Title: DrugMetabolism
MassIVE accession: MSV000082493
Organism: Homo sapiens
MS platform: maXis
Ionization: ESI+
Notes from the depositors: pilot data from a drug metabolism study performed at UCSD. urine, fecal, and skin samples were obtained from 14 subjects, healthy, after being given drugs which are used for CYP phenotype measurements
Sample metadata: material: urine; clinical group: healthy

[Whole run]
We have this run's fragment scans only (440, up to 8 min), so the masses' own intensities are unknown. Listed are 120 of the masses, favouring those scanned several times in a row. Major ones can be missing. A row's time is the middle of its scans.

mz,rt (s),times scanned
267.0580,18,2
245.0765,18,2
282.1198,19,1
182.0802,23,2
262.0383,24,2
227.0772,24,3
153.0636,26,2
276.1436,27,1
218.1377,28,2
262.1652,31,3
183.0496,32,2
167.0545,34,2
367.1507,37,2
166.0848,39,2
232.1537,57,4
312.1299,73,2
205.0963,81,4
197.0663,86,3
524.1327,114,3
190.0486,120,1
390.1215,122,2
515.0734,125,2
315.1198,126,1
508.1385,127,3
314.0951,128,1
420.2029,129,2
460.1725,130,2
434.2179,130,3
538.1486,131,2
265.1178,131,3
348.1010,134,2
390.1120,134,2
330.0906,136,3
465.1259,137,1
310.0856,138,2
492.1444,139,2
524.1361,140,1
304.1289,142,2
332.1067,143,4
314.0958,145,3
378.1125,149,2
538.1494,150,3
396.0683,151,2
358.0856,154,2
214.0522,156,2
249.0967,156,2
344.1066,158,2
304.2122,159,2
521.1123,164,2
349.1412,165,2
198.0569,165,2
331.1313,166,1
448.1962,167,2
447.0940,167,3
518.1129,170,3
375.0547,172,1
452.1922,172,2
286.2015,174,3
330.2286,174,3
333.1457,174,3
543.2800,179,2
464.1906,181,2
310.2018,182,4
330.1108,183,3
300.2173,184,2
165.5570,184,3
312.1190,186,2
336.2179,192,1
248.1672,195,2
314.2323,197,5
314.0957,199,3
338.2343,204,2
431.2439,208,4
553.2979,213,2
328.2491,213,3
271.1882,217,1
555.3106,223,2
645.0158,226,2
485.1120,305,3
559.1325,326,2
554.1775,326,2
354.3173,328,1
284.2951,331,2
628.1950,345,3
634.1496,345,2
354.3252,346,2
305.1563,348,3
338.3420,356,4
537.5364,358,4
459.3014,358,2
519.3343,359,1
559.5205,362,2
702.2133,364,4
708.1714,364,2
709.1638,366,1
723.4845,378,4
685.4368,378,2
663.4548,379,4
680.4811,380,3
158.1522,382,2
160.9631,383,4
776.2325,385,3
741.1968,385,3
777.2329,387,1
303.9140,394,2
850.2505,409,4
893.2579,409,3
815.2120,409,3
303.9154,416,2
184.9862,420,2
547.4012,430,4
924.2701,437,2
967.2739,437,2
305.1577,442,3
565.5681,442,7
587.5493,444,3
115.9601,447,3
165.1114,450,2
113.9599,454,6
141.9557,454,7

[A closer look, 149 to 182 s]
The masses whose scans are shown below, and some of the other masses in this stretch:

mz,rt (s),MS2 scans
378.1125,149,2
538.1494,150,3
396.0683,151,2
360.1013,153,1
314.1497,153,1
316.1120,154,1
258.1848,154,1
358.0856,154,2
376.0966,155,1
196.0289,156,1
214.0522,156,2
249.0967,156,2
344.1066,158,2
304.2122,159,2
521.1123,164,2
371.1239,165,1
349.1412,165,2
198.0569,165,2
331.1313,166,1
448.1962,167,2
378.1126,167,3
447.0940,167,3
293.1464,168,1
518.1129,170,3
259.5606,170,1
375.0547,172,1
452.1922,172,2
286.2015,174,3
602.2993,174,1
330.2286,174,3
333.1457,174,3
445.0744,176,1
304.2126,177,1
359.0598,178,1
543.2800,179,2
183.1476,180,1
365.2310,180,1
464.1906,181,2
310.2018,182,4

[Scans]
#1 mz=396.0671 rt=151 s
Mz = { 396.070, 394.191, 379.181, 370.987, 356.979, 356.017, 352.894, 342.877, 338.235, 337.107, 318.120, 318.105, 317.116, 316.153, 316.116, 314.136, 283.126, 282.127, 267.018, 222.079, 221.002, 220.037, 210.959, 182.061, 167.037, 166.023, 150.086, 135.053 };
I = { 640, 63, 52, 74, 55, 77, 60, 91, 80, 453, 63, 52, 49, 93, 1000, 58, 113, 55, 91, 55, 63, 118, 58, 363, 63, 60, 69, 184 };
The ion is C16H18N3O5S2+. This scan alone may not settle the call. Much of the strong signal is not assigned to this ion.

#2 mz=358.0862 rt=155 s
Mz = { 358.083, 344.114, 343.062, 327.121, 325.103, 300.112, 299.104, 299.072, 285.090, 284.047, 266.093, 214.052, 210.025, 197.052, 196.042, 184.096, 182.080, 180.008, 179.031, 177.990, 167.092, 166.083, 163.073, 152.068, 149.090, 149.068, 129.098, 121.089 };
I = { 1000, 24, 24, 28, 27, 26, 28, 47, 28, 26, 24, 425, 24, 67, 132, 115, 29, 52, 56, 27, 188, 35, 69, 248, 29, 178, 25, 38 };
Best ion formula, uncertain: C17H16N3O4S+.

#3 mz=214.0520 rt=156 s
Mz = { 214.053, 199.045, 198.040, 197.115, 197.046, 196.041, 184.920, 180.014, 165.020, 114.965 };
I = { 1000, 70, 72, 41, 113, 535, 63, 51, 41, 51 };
Losses from the precursor: H2O to 196.041. Ion C9H12NO3S+, likely [M+H]+ of C9H11NO3S; structure open. This scan alone may not settle the call. (p = 0.87).
Possible structures for C9H11NO3S [M+H]+ (probability):
  COc1cc2c(cc1OC)S(=O)CN2 (in silico) (0.17)
  none of these (0.83)

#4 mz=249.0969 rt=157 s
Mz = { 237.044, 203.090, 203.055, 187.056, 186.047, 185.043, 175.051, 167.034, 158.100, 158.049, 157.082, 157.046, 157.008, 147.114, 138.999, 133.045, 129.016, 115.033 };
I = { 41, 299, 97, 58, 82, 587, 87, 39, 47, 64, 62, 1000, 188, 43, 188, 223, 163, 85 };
Losses from the precursor: CH2O2 to 203.090. The ion is C10H17O7+. This scan alone may not settle the call. Much of the strong signal is not assigned to this ion.

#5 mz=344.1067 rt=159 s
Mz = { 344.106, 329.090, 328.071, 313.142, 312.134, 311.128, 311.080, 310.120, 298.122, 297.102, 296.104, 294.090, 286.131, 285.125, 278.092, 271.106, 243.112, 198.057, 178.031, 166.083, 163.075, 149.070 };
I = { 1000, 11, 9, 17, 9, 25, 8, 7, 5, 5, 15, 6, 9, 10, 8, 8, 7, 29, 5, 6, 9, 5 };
Losses from the precursor: H2S to 310.120, CH4S to 296.104. Best ion formula, uncertain: C17H18N3O3S+. (p = 0.57)

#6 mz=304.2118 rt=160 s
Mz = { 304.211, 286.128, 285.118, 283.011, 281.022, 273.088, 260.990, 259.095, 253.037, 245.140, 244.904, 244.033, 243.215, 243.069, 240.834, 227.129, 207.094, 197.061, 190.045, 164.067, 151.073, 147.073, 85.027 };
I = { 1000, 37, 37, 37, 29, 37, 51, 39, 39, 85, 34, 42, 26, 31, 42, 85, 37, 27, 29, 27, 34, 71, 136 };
Best ion formula, uncertain: C15H30NO5+. This scan alone may not settle the call.

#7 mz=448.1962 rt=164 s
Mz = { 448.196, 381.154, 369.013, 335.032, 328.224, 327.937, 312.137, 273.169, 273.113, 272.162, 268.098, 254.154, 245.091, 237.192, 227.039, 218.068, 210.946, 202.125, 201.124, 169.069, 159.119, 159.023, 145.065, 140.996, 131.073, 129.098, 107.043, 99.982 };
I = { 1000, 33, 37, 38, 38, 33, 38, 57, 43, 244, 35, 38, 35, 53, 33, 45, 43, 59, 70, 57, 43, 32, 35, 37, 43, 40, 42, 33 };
Losses from the precursor: C6H8O6 to 272.162. Ion C23H30NO8+, likely [M+H]+ of C23H29NO8; structure open. This scan alone may not settle the call. (p = 0.81)

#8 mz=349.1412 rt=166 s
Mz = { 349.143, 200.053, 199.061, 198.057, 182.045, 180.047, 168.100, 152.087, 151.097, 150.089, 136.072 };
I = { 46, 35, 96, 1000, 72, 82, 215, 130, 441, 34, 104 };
Best ion formula, uncertain: C20H22NaO4+. This ion alone may not settle the call. Much of the strong signal is not assigned to this ion.

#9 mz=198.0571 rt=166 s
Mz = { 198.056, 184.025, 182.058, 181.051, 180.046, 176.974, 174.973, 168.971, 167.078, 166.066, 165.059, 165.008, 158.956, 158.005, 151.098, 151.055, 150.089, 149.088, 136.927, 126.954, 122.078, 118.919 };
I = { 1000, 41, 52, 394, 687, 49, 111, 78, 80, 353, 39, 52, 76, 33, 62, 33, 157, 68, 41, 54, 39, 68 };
Losses from the precursor: H2O to 180.046. The ion is C9H12NO2S+. This scan alone may not settle the call.

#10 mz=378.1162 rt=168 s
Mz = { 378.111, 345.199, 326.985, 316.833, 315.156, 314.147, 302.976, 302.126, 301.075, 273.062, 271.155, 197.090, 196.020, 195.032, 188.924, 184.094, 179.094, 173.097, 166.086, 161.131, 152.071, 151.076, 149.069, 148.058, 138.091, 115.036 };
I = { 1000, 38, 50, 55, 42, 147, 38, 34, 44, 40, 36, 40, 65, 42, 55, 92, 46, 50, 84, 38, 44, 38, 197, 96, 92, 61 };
Candidate ion formulas, none certain: C19H19ClF2N3O+, score 0.41.

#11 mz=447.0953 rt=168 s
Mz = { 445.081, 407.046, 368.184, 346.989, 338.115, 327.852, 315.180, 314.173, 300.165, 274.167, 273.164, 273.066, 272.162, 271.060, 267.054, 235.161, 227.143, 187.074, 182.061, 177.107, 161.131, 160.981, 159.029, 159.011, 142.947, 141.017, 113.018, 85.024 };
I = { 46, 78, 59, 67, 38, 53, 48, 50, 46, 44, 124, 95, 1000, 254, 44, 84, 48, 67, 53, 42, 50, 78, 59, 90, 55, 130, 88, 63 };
Losses from the precursor: C6H8O6 to 271.060. The ion is C21H19O11+. This scan alone may not settle the call. Much of the strong signal is not assigned to this ion.

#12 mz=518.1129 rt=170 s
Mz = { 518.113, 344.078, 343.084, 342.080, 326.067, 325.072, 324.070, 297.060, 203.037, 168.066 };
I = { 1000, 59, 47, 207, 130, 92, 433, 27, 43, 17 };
Losses from the precursor: C6H8O6 to 342.080. [M+H]+ of C24H21ClFN3O7; a weak lead is 1-hydroxymidazolam beta-glucuronide, O=C(O)C1OC(OCc2ncc3n2-c2ccc(Cl)cc2C(c2ccccc2F)=NC3)C(O)C(O)C1O or something close to it. (p = 0.67) Class: Benzodiazepines.

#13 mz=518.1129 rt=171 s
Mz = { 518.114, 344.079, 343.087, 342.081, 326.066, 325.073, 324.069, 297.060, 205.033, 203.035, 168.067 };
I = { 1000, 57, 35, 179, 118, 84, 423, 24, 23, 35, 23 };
Losses from the precursor: C6H8O6 to 342.081. [M+H]+ of C24H21ClFN3O7; a weak lead is 1-hydroxymidazolam beta-glucuronide, O=C(O)C1OC(OCc2ncc3n2-c2ccc(Cl)cc2C(c2ccccc2F)=NC3)C(O)C(O)C1O or something close to it. (p = 0.67)

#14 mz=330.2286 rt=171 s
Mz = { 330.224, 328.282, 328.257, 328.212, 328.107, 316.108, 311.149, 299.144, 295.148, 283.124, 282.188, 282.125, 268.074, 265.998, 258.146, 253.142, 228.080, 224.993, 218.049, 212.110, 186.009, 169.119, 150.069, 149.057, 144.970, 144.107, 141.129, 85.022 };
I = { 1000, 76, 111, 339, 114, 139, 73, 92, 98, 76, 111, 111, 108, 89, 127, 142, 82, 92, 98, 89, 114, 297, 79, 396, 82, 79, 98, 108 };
Best ion formula, uncertain: C17H32NO5+. This scan alone may not settle the call.

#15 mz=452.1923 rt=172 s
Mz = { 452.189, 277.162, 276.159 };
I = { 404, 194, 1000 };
Losses from the precursor: C6H8O6 to 276.159. Ion C22H30NO9+, likely [M+H]+ of C22H29NO9; structure open. (p = 0.78) Class: Organooxygen compounds.

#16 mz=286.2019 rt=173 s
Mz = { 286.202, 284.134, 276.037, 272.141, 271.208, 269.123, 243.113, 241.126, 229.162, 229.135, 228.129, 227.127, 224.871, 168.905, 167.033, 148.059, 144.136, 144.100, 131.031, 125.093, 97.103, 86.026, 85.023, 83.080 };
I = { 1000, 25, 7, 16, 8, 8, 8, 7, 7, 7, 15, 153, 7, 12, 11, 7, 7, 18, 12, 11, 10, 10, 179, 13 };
Losses from the precursor: C3H9N to 227.127. Fragments: 227.127 C12H19O4+, 144.100 C7H14NO2+. The ion is C15H28NO4+.

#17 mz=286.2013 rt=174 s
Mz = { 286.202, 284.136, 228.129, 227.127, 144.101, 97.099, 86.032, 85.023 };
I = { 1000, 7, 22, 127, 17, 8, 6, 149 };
Losses from the precursor: C3H9N to 227.127. The ion is C15H28NO4+.

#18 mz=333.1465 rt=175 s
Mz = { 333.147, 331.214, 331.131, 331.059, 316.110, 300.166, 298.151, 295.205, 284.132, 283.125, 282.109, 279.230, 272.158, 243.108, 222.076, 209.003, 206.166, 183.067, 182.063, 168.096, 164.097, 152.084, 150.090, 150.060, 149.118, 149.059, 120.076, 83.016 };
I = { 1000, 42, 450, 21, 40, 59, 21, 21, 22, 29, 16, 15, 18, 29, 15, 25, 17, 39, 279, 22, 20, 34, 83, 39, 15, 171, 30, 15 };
Candidate ion formulas, none certain: C14H25N2O5S+, score 0.08.

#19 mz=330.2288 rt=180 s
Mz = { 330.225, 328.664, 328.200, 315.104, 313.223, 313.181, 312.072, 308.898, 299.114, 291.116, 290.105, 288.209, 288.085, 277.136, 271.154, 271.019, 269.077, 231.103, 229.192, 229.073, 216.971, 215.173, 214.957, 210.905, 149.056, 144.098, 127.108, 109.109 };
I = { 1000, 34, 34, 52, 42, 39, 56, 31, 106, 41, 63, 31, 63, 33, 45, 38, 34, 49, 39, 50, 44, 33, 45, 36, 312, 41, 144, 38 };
Losses from the precursor: C3H9N to 271.154. Best ion formula, uncertain: C17H32NO5+. This scan alone may not settle the call.

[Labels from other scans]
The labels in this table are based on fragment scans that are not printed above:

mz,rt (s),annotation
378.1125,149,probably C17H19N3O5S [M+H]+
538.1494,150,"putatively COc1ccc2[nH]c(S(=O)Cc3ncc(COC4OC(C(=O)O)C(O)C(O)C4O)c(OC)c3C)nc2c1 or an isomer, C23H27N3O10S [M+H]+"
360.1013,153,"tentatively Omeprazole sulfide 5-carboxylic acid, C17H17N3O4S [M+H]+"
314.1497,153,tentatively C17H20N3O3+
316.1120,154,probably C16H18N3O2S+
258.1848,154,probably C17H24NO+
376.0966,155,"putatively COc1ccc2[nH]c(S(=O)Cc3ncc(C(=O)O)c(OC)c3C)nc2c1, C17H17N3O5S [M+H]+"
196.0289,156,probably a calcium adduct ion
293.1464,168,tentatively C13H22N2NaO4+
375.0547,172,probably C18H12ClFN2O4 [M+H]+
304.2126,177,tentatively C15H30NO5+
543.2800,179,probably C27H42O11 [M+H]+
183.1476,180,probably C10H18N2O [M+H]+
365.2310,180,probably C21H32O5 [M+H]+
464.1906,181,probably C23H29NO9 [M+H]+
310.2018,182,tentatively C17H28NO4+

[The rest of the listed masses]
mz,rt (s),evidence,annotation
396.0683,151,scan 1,probably C16H18N3O5S2+ (the spectrum may be mixed)
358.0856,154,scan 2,tentatively C17H16N3O4S+
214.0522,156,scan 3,probably C9H11NO3S [M+H]+
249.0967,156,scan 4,probably C10H17O7+ (the spectrum may be mixed)
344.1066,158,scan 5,tentatively C17H18N3O3S+
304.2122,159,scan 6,tentatively C15H30NO5+
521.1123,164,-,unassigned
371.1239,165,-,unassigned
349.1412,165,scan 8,tentatively C20H22NaO4+ (the spectrum may be mixed)
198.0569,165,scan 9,probably C9H12NO2S+
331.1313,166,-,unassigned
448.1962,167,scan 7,probably C23H29NO8 [M+H]+
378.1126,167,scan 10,unassigned
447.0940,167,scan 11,probably C21H19O11+ (the spectrum may be mixed)
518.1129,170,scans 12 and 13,"tentatively 1-hydroxymidazolam beta-glucuronide or an isomer, C24H21ClFN3O7 [M+H]+"
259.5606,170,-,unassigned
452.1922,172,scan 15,probably C22H29NO9 [M+H]+
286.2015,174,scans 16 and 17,probably C15H28NO4+
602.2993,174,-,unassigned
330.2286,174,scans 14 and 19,tentatively C17H32NO5+
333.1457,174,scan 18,unassigned
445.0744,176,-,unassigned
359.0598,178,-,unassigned